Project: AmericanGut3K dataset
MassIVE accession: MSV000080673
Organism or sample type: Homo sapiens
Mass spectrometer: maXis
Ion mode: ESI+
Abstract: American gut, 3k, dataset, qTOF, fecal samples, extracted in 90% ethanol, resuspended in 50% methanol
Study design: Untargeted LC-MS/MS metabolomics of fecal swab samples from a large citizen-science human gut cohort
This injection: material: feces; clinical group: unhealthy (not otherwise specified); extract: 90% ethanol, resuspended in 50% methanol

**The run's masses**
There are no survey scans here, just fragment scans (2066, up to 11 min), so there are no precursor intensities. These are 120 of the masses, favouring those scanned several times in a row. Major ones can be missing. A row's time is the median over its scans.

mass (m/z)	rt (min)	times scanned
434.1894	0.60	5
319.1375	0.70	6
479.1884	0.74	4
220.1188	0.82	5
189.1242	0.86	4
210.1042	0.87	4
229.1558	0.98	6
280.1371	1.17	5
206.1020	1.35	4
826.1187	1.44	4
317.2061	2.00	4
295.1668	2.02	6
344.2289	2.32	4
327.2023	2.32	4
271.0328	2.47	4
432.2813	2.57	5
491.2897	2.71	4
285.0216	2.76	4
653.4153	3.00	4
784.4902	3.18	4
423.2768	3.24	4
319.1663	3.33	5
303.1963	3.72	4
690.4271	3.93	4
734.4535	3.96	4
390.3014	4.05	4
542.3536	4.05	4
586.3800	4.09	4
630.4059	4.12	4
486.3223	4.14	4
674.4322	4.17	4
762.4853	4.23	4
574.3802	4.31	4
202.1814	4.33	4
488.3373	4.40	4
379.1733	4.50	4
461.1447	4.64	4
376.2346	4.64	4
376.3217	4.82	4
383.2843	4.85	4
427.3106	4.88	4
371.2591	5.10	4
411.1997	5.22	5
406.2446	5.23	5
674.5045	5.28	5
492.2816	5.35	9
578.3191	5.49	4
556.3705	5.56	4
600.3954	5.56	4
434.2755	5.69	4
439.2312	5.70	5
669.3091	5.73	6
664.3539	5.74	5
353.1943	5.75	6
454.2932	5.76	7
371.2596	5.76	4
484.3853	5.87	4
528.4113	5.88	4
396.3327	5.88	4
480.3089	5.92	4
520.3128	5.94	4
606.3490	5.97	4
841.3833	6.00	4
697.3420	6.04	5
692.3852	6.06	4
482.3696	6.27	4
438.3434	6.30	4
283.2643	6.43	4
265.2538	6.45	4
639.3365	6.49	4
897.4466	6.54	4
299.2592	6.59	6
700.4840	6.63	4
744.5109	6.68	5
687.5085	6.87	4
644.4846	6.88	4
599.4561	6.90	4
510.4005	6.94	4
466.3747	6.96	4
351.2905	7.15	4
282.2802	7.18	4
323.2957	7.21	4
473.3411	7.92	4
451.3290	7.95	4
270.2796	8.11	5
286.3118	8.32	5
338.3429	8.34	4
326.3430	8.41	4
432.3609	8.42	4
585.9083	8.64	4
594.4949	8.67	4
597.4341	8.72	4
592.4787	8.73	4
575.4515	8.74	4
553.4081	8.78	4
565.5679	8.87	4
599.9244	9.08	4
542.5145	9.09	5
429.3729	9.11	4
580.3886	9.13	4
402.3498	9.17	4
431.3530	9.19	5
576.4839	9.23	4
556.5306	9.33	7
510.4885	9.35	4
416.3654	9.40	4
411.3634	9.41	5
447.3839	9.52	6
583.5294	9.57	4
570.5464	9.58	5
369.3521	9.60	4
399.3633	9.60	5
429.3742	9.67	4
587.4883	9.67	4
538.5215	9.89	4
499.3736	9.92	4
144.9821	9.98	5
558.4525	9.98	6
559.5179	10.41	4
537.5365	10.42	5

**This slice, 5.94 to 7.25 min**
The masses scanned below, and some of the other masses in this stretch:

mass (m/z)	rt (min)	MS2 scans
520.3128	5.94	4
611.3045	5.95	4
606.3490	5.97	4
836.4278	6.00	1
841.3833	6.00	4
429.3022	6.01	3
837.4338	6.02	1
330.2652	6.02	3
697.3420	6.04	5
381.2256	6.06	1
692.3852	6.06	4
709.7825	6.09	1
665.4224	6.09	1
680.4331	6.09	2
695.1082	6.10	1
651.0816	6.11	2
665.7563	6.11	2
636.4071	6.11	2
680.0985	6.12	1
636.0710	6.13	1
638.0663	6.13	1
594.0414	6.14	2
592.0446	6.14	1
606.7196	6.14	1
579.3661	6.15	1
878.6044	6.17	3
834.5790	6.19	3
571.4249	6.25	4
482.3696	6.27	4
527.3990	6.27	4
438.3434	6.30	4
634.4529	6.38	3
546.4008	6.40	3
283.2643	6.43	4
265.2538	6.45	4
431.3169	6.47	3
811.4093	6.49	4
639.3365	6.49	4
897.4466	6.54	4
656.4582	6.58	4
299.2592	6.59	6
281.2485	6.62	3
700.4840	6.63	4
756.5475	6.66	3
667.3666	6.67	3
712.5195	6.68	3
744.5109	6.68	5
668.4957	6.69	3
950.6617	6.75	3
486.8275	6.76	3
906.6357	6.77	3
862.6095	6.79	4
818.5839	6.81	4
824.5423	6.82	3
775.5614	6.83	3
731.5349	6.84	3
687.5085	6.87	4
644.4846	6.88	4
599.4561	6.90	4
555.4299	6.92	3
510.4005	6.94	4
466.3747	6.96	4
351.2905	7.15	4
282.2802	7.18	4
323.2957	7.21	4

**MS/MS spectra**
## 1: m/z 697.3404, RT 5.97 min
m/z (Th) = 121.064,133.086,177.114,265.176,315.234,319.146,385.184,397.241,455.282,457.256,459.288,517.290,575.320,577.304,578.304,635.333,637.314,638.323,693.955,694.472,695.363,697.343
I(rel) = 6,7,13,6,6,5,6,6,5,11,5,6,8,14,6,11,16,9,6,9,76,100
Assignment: Best ion formula, uncertain: C33H54NaO14+. A better scan would help confirm this.

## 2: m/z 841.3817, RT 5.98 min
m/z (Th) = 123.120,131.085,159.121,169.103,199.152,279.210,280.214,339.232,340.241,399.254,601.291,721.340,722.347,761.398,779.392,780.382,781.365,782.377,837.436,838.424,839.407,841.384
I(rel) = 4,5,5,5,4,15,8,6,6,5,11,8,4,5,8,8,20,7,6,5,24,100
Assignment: Best ion formula, uncertain: C41H54N8NaO10+. A better scan would help confirm this.
Annotated peaks:
841.384 C41H54N8NaO10+ (precursor)
340.241 C13H31N7NaO2+
279.210 C21H27+
199.152 C7H20N4NaO+
131.085 C10H11+

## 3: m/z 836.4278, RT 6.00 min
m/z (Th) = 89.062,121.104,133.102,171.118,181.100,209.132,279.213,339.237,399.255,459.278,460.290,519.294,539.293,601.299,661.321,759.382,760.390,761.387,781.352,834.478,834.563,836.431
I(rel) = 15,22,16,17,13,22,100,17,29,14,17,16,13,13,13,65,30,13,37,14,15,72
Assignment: Best ion formula, uncertain: C39H66NO18+. This ion alone may not settle the call.

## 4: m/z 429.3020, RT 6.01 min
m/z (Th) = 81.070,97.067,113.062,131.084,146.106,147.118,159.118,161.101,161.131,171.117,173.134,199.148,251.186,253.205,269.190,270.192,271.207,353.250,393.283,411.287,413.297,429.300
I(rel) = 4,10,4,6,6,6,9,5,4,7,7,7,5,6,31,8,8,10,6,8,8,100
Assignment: The ion is C27H41O4+. A better scan would help confirm this.

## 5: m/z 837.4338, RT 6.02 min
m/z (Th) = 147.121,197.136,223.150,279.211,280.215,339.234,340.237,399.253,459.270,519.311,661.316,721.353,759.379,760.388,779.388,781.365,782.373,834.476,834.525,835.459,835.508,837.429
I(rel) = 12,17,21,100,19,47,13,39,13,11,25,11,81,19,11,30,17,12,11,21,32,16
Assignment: Unknown.

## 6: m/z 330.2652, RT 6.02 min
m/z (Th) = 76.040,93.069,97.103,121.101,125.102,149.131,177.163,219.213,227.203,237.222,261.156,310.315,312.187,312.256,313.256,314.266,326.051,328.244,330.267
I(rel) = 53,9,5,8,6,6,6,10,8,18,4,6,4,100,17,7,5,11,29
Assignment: The ion is C18H36NO4+. A better scan would help confirm this.

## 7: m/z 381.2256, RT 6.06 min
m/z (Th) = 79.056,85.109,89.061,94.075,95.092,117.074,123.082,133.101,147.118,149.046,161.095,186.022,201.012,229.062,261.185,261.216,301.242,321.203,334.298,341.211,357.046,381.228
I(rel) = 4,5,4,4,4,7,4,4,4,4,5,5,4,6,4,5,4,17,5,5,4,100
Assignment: Neutral losses: C2H4O2 to 321.203.

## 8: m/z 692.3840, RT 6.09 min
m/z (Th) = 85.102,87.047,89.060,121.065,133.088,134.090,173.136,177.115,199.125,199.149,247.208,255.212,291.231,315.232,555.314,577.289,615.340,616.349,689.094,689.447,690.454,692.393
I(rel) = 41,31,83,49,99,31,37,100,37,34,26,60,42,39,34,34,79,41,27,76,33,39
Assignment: Best ion formula, uncertain: C33H58NO14+. A better scan would help confirm this.
Annotated peaks:
616.349 C27H54NO14+
615.340 C31H51O12+
577.289 C30H43NO10+•
555.314 C29H47O10+
315.232 C21H31O2+
291.231 C19H31O2+
255.212 C19H27+
177.115 C11H15NO+•
121.065 C8H9O+
89.060 C4H9O2+
85.102 C6H13+

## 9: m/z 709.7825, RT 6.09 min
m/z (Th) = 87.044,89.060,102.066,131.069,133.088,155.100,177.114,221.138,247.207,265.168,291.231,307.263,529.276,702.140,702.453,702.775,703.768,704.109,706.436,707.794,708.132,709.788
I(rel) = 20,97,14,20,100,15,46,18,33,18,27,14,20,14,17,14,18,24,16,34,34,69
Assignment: Low-mass fragments fit 89.060 C4H9O2+, 87.044 C4H7O2+. Possible markers: 89.060 (polyethylene glycol unit).

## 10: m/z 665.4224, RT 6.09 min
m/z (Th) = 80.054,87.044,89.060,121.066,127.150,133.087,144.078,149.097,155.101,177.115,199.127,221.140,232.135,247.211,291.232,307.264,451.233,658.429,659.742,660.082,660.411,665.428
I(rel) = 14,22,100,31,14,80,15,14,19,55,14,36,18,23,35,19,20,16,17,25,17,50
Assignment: Low-mass fragments fit 89.060 C4H9O2+, 87.044 C4H7O2+. Possible markers: 89.060 (polyethylene glycol unit).

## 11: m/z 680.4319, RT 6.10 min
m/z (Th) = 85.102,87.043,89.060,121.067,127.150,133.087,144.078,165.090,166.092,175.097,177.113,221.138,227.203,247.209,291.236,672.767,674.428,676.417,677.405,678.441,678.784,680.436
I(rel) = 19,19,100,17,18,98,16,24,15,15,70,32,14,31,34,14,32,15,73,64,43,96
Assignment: Low-mass fragments fit 89.060 C4H9O2+, 87.043 C4H7O2+. Possible markers: 89.060 (polyethylene glycol unit).

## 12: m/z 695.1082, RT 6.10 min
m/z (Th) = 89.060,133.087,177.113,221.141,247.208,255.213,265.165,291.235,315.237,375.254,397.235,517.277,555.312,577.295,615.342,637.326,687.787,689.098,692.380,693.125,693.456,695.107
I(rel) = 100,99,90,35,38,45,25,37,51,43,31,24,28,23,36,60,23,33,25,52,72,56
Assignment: Low-mass fragments fit 89.060 C4H9O2+. Possible markers: 89.060 (polyethylene glycol unit).

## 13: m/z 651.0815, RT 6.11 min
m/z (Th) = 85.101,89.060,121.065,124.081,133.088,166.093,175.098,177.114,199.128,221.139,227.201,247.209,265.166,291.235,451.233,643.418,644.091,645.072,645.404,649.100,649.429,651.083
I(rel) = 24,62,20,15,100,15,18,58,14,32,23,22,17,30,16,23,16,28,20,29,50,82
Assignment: Low-mass fragments fit 121.065 C8H9O+, 89.060 C4H9O2+, 85.101 C6H13+. Possible markers: 89.060 (polyethylene glycol unit).

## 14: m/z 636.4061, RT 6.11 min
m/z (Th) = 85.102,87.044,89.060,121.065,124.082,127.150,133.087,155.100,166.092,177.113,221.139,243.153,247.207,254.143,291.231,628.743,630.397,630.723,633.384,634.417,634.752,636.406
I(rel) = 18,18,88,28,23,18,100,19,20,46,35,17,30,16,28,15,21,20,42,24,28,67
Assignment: Low-mass fragments fit 121.065 C8H9O+, 89.060 C4H9O2+, 87.044 C4H7O2+, 85.102 C6H13+. Possible markers: 89.060 (polyethylene glycol unit).

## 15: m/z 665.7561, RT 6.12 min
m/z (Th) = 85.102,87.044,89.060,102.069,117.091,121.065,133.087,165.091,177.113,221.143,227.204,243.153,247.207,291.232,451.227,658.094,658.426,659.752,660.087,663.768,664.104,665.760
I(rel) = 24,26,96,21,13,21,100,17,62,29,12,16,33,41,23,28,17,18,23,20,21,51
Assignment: Low-mass fragments fit 121.065 C8H9O+, 117.091 C6H13O2+, 89.060 C4H9O2+, 87.044 C4H7O2+. Possible markers: 89.060 (polyethylene glycol unit).

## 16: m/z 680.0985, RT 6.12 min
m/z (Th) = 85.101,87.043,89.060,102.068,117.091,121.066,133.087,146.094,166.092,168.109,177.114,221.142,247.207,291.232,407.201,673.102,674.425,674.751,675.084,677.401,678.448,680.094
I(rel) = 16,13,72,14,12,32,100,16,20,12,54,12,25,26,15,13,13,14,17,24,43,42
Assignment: Low-mass fragments fit 117.091 C6H13O2+, 89.060 C4H9O2+, 87.043 C4H7O2+, 85.101 C6H13+. Possible markers: 89.060 (polyethylene glycol unit).

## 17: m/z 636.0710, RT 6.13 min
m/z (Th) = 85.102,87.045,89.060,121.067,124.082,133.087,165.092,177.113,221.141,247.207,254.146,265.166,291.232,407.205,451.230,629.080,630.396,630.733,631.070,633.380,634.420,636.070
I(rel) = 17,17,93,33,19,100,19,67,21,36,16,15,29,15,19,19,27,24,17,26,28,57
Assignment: Low-mass fragments fit 89.060 C4H9O2+, 87.045 C4H7O2+, 85.102 C6H13+. Possible markers: 89.060 (polyethylene glycol unit).

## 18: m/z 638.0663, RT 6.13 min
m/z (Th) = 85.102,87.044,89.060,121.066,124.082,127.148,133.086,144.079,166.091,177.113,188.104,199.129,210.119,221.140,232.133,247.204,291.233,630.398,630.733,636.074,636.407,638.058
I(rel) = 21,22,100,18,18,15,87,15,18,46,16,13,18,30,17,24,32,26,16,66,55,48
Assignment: Low-mass fragments fit 127.148 C9H19+, 89.060 C4H9O2+, 87.044 C4H7O2+. Possible markers: 89.060 (polyethylene glycol unit).

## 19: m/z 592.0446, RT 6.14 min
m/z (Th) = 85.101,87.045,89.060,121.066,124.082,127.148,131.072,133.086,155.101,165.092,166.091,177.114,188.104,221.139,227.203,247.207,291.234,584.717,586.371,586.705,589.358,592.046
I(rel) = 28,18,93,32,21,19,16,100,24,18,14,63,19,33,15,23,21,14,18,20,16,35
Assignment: Low-mass fragments fit 127.148 C9H19+, 89.060 C4H9O2+, 87.045 C4H7O2+, 85.101 C6H13+. Possible markers: 89.060 (polyethylene glycol unit).

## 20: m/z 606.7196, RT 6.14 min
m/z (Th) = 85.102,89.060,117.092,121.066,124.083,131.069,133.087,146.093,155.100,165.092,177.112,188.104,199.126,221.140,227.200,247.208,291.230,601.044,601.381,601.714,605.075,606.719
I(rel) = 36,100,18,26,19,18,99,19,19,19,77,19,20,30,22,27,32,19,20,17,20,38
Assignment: Low-mass fragments fit 121.066 C8H9O+, 117.092 C6H13O2+, 89.060 C4H9O2+. Possible markers: 89.060 (polyethylene glycol unit).

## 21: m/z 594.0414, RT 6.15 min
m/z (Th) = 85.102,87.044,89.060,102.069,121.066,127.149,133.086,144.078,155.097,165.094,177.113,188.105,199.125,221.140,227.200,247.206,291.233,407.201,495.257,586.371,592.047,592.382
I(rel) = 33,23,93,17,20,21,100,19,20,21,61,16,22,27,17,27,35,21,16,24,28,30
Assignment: Low-mass fragments fit 127.149 C9H19+, 89.060 C4H9O2+, 87.044 C4H7O2+, 85.102 C6H13+. Possible markers: 89.060 (polyethylene glycol unit).

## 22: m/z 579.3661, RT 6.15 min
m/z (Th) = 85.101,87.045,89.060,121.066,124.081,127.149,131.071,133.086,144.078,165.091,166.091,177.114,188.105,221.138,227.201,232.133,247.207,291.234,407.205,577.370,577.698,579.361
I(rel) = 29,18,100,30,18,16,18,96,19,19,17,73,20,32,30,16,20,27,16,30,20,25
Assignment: Low-mass fragments fit 131.071 C6H11O3+, 89.060 C4H9O2+, 85.101 C6H13+. Possible markers: 89.060 (polyethylene glycol unit).

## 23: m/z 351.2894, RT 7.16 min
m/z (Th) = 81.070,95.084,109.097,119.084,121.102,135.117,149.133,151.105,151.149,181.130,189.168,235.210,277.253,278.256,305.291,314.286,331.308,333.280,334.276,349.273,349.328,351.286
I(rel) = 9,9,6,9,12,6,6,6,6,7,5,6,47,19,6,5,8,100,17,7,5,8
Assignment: The ion is C22H39O3+.
Annotated peaks:
351.286 C22H39O3+ (precursor)
333.280 C22H37O2+
277.253 C19H33O+
149.133 C11H17+
135.117 C10H15+
81.070 C6H9+

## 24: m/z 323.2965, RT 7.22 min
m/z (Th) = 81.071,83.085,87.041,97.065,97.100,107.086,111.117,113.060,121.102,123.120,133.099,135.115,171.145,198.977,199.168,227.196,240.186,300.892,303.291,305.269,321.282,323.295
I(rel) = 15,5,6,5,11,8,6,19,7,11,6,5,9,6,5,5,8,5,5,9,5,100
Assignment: The ion is C21H39O2+. A better scan would help confirm this.

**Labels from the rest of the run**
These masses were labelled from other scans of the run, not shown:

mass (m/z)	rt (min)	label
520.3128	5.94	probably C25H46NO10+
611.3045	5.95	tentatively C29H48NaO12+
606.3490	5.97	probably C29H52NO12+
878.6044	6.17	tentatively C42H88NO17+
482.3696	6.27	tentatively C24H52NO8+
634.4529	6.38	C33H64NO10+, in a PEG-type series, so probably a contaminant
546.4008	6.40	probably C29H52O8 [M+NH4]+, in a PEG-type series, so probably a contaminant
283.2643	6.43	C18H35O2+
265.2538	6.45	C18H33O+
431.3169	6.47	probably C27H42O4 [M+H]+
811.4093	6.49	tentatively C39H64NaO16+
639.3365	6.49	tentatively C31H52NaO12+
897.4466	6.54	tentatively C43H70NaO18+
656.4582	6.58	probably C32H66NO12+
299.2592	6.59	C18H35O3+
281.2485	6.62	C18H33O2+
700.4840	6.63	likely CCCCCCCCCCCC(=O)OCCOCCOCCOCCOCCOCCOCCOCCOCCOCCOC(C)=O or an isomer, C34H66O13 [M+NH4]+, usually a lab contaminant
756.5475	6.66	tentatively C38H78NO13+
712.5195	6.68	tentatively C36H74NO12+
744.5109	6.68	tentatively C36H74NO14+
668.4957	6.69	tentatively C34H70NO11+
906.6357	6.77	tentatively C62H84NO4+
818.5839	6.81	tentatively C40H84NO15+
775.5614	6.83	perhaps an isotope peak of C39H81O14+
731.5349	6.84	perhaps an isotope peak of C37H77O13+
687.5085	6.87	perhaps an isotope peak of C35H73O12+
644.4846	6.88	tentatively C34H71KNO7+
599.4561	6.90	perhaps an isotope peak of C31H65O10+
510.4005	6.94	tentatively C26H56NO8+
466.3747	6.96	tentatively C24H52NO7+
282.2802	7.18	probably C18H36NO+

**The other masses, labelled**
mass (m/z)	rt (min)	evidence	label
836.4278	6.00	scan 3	tentatively C39H66NO18+
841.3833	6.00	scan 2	tentatively C41H54N8NaO10+
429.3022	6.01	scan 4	probably C27H41O4+
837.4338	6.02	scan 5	unknown
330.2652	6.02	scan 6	probably C18H36NO4+
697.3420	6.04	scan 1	tentatively C33H54NaO14+
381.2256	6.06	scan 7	unknown
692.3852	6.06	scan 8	tentatively C33H58NO14+
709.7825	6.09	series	likely a PEG-type polymer or detergent, in a series 44.026 Da apart in neutral mass
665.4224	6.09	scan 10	unknown
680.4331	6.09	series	likely a PEG-type polymer or detergent, in a series 44.026 Da apart in neutral mass
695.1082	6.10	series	likely a PEG-type polymer or detergent, in a series 44.026 Da apart in neutral mass
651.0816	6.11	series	likely a PEG-type polymer or detergent, in a series 44.026 Da apart in neutral mass
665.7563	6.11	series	likely a PEG-type polymer or detergent, in a series 44.026 Da apart in neutral mass
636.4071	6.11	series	likely a PEG-type polymer or detergent, in a series 44.026 Da apart in neutral mass
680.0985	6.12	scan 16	unknown
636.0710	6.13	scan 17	unknown
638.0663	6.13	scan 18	unknown
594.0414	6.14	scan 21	unknown
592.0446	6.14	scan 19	unknown
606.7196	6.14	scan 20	unknown
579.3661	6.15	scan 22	unknown
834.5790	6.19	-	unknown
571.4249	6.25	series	likely a PEG-type polymer or detergent, in a series 44.026 Da apart in neutral mass
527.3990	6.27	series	likely a PEG-type polymer or detergent, in a series 44.026 Da apart in neutral mass
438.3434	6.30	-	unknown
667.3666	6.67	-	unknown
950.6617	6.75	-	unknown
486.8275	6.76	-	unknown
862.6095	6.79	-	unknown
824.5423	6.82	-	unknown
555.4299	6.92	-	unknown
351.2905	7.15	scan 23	C22H39O3+
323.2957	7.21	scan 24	probably C21H39O2+